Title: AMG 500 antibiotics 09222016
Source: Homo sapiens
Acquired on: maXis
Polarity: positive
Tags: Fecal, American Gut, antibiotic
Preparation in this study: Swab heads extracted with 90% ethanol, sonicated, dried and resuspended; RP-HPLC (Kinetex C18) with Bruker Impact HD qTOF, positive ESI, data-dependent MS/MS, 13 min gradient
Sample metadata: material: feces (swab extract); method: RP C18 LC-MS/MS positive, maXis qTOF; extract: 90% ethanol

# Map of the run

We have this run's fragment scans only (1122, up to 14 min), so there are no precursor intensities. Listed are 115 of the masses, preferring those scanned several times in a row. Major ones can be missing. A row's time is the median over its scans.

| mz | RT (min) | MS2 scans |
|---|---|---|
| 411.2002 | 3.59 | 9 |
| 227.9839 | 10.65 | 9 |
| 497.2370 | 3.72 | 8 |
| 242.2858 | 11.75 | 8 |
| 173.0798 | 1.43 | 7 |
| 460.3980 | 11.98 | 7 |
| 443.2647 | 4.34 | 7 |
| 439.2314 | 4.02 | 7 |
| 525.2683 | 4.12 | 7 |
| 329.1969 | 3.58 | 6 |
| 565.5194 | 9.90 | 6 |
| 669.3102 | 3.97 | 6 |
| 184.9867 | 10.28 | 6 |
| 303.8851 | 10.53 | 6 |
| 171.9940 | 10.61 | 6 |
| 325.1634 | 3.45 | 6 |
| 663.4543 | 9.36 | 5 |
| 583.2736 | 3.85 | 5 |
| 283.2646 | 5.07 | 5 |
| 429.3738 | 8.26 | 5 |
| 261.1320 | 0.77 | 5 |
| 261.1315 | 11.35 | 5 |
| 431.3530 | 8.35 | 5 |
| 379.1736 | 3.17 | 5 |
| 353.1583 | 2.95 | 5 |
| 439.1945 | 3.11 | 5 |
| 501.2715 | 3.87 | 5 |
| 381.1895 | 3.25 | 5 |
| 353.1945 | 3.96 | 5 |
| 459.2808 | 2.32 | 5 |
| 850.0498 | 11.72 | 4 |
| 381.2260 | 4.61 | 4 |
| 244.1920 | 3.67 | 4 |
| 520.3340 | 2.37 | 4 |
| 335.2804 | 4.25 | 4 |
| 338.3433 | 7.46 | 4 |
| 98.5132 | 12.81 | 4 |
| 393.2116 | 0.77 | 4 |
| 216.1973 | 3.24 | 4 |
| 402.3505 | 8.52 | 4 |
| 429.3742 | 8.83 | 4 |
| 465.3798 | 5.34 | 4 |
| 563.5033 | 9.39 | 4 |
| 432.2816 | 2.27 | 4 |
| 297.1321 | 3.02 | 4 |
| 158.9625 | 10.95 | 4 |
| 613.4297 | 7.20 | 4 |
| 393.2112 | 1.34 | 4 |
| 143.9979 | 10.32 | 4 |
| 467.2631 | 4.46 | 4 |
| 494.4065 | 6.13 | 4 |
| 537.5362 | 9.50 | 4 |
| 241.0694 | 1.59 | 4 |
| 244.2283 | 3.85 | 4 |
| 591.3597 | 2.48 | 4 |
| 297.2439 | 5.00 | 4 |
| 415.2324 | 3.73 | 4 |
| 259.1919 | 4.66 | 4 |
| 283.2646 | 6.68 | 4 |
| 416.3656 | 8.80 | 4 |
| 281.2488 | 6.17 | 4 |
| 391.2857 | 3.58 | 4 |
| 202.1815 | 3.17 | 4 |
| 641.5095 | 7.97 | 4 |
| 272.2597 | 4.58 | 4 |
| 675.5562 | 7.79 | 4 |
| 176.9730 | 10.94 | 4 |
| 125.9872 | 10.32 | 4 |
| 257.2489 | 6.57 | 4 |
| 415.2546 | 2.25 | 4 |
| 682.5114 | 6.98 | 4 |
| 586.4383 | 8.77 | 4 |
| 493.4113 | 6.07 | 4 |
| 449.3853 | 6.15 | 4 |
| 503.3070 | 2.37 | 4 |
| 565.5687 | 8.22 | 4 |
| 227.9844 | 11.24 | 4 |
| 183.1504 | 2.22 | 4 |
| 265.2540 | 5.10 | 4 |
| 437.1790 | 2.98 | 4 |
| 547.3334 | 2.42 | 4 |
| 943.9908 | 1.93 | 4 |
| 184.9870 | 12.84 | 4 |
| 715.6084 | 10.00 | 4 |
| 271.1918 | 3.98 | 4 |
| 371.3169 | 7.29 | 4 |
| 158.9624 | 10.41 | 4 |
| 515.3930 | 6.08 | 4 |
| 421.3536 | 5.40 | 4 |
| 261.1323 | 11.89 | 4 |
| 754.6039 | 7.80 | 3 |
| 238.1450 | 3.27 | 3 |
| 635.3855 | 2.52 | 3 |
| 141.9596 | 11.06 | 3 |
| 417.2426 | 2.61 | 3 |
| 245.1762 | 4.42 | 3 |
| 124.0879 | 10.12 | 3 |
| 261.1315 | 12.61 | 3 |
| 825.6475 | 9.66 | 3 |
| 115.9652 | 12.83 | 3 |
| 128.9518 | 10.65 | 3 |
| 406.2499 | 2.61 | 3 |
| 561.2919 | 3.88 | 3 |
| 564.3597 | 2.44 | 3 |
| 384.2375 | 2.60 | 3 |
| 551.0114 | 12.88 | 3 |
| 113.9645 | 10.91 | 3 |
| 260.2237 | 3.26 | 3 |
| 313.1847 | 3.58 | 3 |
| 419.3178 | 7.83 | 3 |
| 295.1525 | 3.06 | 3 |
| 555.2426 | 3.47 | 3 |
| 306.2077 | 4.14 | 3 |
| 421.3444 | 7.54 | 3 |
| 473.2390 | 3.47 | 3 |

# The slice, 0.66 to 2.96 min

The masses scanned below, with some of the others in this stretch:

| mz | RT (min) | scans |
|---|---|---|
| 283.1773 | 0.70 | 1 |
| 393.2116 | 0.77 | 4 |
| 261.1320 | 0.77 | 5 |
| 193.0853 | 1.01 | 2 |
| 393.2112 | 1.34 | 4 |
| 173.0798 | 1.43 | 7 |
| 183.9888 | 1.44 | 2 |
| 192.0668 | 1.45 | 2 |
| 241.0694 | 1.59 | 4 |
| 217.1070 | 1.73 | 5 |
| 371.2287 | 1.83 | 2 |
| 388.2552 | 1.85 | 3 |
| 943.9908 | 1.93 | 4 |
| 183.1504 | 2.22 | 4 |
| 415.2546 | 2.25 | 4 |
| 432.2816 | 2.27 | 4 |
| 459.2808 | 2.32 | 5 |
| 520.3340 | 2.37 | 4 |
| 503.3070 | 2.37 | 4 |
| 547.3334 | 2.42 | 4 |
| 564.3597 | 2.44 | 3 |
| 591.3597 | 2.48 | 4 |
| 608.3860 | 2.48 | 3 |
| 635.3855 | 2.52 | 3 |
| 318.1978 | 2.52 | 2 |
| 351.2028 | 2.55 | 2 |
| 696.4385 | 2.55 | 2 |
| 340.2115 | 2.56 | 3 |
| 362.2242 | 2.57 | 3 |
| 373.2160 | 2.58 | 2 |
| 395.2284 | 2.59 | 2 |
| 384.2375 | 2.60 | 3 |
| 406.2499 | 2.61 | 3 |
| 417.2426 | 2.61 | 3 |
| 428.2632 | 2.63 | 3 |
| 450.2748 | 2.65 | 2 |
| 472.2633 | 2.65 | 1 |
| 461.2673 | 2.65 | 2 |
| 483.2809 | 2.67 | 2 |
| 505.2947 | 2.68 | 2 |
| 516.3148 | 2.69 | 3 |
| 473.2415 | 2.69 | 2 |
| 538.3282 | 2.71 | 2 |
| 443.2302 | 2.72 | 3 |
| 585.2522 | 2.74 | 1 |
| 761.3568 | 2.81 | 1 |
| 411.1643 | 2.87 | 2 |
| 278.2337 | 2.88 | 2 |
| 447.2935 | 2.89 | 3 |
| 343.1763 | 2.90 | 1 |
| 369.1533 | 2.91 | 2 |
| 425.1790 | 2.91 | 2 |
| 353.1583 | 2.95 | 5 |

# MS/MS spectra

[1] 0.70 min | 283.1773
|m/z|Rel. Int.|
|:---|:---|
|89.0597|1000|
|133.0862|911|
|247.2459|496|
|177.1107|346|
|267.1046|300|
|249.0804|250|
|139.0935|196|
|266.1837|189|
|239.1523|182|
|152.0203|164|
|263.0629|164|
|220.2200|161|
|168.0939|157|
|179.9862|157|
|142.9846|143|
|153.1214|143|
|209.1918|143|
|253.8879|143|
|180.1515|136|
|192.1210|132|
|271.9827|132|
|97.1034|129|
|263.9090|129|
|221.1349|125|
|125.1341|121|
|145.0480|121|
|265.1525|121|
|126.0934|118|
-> Tentative composition C12H27O7+. A better scan would help confirm this. Much of the strong signal is not assigned to this ion.

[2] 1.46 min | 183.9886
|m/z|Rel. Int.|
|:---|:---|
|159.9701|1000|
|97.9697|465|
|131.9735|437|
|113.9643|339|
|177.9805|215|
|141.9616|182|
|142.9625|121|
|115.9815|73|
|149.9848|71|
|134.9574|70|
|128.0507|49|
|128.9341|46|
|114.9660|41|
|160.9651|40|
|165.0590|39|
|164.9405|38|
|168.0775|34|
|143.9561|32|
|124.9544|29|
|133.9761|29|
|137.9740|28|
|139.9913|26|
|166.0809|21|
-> Reads as inorganic or metal-containing ion. Confidence 0.80.

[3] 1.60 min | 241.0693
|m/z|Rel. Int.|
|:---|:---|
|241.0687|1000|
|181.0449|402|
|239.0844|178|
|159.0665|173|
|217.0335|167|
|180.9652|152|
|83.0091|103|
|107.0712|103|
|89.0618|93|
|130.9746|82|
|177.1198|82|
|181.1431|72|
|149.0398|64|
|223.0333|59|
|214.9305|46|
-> Tentative composition C9H14NaO6+.

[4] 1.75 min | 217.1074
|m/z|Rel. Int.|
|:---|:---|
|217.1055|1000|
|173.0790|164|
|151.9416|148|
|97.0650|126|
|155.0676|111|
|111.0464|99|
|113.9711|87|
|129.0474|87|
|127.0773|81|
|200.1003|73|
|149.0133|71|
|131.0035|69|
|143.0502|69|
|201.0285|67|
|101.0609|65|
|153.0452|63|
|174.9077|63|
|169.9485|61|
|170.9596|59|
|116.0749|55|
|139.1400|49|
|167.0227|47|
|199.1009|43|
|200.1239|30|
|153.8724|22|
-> Low-mass fragments fit 127.0773 C7H11O2+, 101.0609 C5H9O2+.

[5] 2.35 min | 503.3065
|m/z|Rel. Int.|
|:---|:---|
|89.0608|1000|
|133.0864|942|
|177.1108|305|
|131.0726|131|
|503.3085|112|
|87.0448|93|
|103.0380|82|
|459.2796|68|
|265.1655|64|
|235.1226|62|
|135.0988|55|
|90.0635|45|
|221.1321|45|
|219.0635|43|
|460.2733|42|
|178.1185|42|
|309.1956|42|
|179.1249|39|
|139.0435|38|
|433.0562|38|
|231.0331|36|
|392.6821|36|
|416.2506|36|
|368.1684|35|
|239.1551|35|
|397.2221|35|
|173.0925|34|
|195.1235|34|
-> Likely undecaethylene glycol, OCCOCCOCCOCCOCCOCCOCCOCCOCCOCCOCCO (C22H46O12, [M+H]+). A better scan would help confirm this. Confidence 0.76.
Assigned peaks: 503.3085 = C22H47O12+ (precursor) | 265.1655 = C12H25O6+ (piece *CCOCCOCCOCCOCCOCCO) | 133.0864 = C6H13O3+ (piece *CCOCCOCCO) | 89.0608 = C4H9O2+ (piece *CCOCCO) | 87.0448 = C4H7O2+
Chance of each structure for C22H46O12 [M+H]+: undecaethylene glycol, OCCOCCOCCOCCOCCOCCOCCOCCOCCOCCOCCO (76%) | other (24%)

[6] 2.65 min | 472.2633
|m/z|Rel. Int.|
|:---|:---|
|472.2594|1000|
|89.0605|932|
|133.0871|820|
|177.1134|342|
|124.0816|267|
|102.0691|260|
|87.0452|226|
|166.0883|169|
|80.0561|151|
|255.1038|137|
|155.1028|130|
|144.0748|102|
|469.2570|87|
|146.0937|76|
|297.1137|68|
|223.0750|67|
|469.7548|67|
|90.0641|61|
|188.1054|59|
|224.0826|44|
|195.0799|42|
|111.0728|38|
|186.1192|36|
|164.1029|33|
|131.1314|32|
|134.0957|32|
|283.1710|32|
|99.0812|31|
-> Low-mass fragments fit 166.0883 C9H12NO2+, 89.0605 C4H9O2+, 87.0452 C4H7O2+.

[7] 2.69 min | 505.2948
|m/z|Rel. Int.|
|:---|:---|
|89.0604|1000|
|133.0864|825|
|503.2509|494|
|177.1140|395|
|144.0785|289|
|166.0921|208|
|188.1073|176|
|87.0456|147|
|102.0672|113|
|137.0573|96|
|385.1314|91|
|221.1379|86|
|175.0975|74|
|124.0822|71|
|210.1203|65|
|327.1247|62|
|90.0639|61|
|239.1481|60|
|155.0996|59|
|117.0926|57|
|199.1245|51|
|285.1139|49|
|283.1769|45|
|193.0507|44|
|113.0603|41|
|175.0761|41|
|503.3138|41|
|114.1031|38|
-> Low-mass fragments fit 117.0926 C6H13O2+, 89.0604 C4H9O2+, 87.0456 C4H7O2+.

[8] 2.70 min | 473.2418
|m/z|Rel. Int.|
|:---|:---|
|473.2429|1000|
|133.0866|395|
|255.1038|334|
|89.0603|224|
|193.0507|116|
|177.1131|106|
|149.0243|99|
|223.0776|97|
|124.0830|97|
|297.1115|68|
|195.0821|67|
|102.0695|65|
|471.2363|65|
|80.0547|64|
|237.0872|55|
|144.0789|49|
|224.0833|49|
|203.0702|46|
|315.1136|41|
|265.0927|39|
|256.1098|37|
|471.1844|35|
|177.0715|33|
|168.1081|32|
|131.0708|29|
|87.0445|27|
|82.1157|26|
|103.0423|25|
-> Tentative composition C21H37N4O6S+. This spectrum alone may not be enough to confirm it. Confidence 0.54.
Assigned peaks: 473.2429 = C21H37N4O6S+ (precursor) | 315.1136 = C12H19N4O4S+ | 297.1115 = C13H17N2O6+ | 265.0927 = C14H17O3S+ | 237.0872 = C11H13N2O4+ | 224.0833 = C13H10N3O+ | 203.0702 = C10H9N3O2+• | 193.0507 = C10H9O4+ | 149.0243 = C8H5O3+ | 131.0708 = C6H11O3+ | 87.0445 = C4H7O2+

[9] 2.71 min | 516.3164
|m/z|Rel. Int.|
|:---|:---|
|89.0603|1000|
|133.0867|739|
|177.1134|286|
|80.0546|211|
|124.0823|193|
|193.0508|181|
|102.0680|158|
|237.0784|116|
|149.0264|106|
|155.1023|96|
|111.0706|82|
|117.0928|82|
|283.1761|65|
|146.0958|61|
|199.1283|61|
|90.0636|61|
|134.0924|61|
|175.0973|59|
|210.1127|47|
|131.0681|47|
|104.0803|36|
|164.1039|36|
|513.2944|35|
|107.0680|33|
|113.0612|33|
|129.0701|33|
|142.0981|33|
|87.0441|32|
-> Low-mass fragments fit 117.0928 C6H13O2+, 89.0603 C4H9O2+.

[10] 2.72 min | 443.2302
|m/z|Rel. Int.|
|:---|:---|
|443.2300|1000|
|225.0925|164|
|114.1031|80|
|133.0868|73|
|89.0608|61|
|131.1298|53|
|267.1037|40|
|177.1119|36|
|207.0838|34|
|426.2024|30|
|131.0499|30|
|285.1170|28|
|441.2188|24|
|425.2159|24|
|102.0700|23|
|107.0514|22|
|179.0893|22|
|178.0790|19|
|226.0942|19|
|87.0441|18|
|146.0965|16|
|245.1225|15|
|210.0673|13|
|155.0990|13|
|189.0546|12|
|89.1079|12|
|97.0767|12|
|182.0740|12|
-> Likely formula C23H30N4O5 ([M+H]+, ion C23H31N4O5+). A better scan would help confirm this. Confidence 0.70.
Assigned peaks: 443.2300 = C23H31N4O5+ (precursor) | 285.1170 = C20H15NO+• | 267.1037 = C17H15O3+ | 225.0925 = C15H13O2+ | 210.0673 = C12H8N3O+ | 178.0790 = C14H10+• | 146.0965 = C10H12N+ | 131.1298 = C5H15N4+ | 131.0499 = C9H7O+ | 114.1031 = C5H12N3+ | 97.0767 = C5H9N2+ | 89.1079 = C4H13N2+ | 87.0441 = C4H7O2+

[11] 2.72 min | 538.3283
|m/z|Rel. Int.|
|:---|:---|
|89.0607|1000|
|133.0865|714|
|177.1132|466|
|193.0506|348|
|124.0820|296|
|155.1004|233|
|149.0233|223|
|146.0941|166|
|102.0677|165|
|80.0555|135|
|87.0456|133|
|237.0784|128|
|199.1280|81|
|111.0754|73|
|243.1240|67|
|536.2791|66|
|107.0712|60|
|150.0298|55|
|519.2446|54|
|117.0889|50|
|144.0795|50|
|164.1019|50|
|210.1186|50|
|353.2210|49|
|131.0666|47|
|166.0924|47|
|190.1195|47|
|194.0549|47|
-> Low-mass fragments fit 107.0712 C4H11O3+, 89.0607 C4H9O2+, 87.0456 C4H7O2+.

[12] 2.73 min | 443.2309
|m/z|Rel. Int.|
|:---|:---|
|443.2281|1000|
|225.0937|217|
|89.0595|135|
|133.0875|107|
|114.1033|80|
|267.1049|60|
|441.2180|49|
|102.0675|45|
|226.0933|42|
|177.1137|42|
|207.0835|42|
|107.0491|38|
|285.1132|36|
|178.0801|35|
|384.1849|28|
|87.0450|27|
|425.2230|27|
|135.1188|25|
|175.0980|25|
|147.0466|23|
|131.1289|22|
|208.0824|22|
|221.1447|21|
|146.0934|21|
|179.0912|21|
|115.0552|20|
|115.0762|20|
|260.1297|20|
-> Precursor loses H2O to 425.2230. Low-mass fragments fit 135.1188 C10H15+, 133.0875 C6H13O3+, 115.0552 C9H7+, 89.0595 C4H9O2+, 87.0450 C4H7O2+.

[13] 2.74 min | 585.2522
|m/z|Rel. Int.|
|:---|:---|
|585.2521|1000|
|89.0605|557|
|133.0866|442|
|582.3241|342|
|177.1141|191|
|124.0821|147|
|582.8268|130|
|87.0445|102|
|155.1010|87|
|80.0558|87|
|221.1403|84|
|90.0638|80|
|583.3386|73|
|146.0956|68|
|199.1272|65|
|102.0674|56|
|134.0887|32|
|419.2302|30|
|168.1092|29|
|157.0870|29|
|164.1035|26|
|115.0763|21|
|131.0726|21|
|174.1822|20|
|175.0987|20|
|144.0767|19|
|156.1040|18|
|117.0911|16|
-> Low-mass fragments fit 89.0605 C4H9O2+, 87.0445 C4H7O2+.

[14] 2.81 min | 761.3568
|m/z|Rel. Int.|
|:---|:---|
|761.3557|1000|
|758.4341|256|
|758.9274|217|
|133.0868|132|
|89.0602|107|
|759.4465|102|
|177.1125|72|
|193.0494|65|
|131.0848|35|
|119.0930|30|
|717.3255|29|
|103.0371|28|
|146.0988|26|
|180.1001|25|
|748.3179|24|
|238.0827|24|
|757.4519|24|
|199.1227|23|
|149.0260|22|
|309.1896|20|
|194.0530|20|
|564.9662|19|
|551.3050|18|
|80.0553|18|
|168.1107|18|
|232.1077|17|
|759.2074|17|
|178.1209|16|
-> Low-mass fragments fit 89.0602 C4H9O2+.

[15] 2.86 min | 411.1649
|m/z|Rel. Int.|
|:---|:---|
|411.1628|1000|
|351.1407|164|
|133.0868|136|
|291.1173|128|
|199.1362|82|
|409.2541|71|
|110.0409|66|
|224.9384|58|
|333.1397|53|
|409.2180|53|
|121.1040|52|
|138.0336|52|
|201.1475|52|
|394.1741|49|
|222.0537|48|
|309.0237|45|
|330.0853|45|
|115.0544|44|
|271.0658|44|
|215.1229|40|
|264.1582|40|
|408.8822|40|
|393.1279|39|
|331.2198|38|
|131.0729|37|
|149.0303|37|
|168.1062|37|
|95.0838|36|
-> Tentative composition C18H28NaO9+. A better scan would help confirm this.

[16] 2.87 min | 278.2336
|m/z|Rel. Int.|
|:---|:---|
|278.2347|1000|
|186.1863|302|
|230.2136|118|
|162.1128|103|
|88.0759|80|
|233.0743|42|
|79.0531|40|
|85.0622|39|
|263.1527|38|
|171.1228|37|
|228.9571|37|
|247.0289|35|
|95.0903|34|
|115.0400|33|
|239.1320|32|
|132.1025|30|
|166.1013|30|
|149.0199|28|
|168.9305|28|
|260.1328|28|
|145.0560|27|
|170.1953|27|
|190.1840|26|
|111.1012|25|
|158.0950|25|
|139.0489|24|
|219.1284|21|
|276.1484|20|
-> Tentative composition C14H32NO4+. A better scan would help confirm this. Confidence 0.86.
Assigned peaks: 278.2347 = C14H32NO4+ (precursor) | 230.2136 = C13H28NO2+ | 186.1863 = C11H24NO+ | 162.1128 = C7H16NO3+ | 132.1025 = C6H14NO2+ | 115.0400 = C5H7O3+ | 88.0759 = C4H10NO+
Chance of each structure for C14H31NO4 [M+H]+: 3-[2,3-dihydroxypropyl(octyl)amino]propane-1,2-diol, CCCCCCCCN(CC(O)CO)CC(O)CO (18%) | CCCCCCCC[N+]([O-])(CCO)CCOCCO (in silico) (12%) | other (70%)

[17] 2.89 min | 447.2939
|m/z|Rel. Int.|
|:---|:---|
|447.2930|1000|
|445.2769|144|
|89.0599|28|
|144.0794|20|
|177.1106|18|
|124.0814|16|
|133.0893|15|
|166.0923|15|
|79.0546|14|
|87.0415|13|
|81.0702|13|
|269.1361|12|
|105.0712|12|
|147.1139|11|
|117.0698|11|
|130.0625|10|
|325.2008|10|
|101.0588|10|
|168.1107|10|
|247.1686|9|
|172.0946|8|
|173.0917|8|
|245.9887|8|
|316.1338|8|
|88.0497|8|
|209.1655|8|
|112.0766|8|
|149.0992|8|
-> Tentative composition C21H44NaO8+. Another ion of the same compound would help confirm this.

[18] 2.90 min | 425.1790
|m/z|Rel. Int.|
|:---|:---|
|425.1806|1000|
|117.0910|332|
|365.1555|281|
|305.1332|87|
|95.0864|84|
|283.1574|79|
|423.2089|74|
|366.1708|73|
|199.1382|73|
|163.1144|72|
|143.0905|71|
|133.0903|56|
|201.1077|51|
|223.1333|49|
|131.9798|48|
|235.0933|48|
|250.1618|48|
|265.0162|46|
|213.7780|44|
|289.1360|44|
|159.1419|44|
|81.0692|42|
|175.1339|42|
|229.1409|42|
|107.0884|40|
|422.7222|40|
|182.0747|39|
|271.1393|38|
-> Low-mass fragments fit 95.0864 C7H11+.

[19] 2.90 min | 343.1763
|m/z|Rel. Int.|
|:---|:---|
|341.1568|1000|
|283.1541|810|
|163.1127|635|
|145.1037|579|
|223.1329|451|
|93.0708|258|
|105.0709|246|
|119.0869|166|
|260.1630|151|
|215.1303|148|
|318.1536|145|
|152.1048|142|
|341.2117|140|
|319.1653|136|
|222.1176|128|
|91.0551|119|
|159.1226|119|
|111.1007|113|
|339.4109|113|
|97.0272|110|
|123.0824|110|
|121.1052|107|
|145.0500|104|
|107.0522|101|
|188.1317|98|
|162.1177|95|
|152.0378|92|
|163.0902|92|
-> Tentative composition C17H27O7+. A better scan would help confirm this.

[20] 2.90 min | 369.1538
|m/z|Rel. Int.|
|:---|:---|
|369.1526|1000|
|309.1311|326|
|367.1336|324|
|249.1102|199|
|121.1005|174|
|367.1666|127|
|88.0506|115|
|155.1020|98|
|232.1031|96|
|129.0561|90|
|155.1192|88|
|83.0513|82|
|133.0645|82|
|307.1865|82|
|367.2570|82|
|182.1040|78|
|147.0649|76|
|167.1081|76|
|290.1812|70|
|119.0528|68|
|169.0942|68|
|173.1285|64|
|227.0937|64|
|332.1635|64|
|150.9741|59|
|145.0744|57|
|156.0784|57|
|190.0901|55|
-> Tentative composition C16H26NaO8+. A better scan would help confirm this.

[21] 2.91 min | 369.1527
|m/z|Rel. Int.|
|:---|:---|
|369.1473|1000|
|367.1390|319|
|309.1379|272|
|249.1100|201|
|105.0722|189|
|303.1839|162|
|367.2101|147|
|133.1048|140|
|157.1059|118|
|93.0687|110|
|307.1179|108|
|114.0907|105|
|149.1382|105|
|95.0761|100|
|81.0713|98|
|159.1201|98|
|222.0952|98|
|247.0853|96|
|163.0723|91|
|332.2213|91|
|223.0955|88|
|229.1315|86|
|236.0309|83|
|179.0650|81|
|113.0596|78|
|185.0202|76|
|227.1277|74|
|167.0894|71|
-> Precursor loses C6H10O4 to 223.0955. Low-mass fragments fit 81.0713 C6H9+.

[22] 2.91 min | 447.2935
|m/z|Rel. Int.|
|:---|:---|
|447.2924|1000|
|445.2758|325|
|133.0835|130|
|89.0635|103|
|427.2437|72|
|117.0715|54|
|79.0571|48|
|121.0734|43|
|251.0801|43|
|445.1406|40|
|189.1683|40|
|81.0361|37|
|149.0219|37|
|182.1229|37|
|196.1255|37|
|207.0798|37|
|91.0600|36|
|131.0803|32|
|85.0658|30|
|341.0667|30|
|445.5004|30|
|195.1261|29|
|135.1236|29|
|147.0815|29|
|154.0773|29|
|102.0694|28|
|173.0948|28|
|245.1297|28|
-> Low-mass fragments fit 117.0715 C9H9+, 85.0658 C5H9O+.

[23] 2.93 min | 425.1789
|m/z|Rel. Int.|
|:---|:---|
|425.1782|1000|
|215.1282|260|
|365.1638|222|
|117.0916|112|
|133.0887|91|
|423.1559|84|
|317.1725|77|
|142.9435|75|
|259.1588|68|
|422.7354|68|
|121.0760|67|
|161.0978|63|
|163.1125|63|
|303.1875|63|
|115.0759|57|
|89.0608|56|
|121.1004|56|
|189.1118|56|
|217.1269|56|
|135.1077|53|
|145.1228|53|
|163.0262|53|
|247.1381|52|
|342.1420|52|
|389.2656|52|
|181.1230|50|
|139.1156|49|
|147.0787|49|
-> Tentative composition C19H30NaO9+. A better scan would help confirm this. Confidence 0.66.
Assigned peaks: 425.1782 = C19H30NaO9+ (precursor) | 365.1638 = C19H25O7+ | 317.1725 = C17H26NaO4+ | 181.1230 = C11H17O2+ | 163.1125 = C11H15O+ | 161.0978 = C11H13O+ | 147.0787 = C8H12NaO+ | 145.1228 = C8H17O2+ | 117.0916 = C6H13O2+ | 115.0759 = C6H11O2+ | 89.0608 = C4H9O2+

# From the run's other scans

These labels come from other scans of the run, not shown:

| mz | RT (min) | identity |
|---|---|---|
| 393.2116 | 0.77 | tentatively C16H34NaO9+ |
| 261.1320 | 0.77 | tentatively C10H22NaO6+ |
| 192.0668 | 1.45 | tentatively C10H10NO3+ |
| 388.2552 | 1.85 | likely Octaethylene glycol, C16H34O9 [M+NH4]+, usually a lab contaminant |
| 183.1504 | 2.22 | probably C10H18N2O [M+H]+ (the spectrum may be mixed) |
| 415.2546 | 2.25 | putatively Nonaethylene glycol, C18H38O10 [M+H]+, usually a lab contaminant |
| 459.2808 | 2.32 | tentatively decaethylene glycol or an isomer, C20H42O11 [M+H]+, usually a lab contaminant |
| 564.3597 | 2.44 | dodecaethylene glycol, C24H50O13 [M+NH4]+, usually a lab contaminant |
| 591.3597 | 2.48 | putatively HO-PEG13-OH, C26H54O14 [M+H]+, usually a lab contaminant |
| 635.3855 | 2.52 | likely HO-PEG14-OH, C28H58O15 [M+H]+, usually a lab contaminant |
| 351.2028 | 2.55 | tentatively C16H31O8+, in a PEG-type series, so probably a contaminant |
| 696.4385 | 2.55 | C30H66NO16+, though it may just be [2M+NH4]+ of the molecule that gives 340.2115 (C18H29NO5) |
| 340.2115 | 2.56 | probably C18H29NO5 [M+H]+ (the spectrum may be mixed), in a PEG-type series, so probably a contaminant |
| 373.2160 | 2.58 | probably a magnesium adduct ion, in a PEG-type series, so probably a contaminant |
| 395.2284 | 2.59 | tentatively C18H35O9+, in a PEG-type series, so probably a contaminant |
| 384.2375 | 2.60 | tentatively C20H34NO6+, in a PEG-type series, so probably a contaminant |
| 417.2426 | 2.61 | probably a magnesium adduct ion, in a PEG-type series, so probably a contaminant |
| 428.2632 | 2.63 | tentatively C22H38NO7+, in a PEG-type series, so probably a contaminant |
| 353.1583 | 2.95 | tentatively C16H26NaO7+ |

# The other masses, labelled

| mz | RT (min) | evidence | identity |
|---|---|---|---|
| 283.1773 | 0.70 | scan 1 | tentatively C12H27O7+ (the spectrum may be mixed) |
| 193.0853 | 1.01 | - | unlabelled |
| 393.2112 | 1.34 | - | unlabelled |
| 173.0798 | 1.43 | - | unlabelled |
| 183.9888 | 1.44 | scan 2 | probably an inorganic or metal-containing ion |
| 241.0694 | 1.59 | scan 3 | tentatively C9H14NaO6+ |
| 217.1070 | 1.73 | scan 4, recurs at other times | unlabelled (perhaps background, or a peak's tail) |
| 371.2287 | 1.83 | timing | probably [M+H]+ of the molecule that gives 388.2552 (likely Octaethylene glycol), usually a lab contaminant |
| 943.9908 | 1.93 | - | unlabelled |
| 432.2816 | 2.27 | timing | probably [M+NH4]+ of the molecule that gives 415.2546 (putatively Nonaethylene glycol), usually a lab contaminant |
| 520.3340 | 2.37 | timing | probably [M+NH4]+ of the molecule that gives 503.3070 (likely undecaethylene glycol), usually a lab contaminant |
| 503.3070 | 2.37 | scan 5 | likely undecaethylene glycol, C22H46O12 [M+H]+, usually a lab contaminant |
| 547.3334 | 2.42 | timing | probably [M+H]+ of the molecule that gives 564.3597 (dodecaethylene glycol), usually a lab contaminant |
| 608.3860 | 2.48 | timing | probably [M+NH4]+ of the molecule that gives 591.3597 (putatively HO-PEG13-OH), usually a lab contaminant |
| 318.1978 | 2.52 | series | likely an ethoxylated polymer, in a series 44.026 Da apart in neutral mass |
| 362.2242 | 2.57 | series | likely an ethoxylated polymer, in a series 44.026 Da apart in neutral mass |
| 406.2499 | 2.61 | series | likely an ethoxylated polymer, in a series 44.026 Da apart in neutral mass |
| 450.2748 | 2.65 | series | likely an ethoxylated polymer, in a series 44.026 Da apart in neutral mass |
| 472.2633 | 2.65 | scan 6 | unlabelled |
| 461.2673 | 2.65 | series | likely an ethoxylated polymer, in a series 44.026 Da apart in neutral mass |
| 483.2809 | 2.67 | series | likely an ethoxylated polymer, in a series 44.026 Da apart in neutral mass |
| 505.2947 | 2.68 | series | likely an ethoxylated polymer, in a series 44.026 Da apart in neutral mass |
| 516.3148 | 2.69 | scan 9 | unlabelled |
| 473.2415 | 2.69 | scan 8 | tentatively C21H37N4O6S+ |
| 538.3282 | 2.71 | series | likely an ethoxylated polymer, in a series 44.026 Da apart in neutral mass |
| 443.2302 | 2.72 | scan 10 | probably C23H30N4O5 [M+H]+ |
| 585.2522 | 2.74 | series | likely an ethoxylated polymer, in a series 44.026 Da apart in neutral mass |
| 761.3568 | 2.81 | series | likely an ethoxylated polymer, in a series 44.026 Da apart in neutral mass |
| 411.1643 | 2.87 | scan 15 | tentatively C18H28NaO9+ |
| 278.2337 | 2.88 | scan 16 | tentatively C14H32NO4+ |
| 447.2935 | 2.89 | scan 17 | tentatively C21H44NaO8+ |
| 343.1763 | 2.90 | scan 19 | tentatively C17H27O7+ |
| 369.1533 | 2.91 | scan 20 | tentatively C16H26NaO8+ |
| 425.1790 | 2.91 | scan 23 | tentatively C19H30NaO9+ |

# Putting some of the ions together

- At 1.85 min, 2 masses probably come from one molecule, likely Octaethylene glycol (C16H34O9), usually a lab contaminant: 388.2552 [M+NH4]+ and 371.2287 [M+H]+.
- At 2.25 min, 2 masses probably come from one molecule, putatively Nonaethylene glycol (C18H38O10), usually a lab contaminant: 415.2546 [M+H]+ and 432.2816 [M+NH4]+.
- At 2.37 min, 2 masses probably come from one molecule, likely undecaethylene glycol (C22H46O12), usually a lab contaminant: 503.3070 [M+H]+ and 520.3340 [M+NH4]+.
- At 2.44 min, 2 masses probably come from one molecule, dodecaethylene glycol (C24H50O13), usually a lab contaminant: 564.3597 [M+NH4]+ and 547.3334 [M+H]+.
- At 2.48 min, 2 masses probably come from one molecule, putatively HO-PEG13-OH (C26H54O14), usually a lab contaminant: 591.3597 [M+H]+ and 608.3860 [M+NH4]+.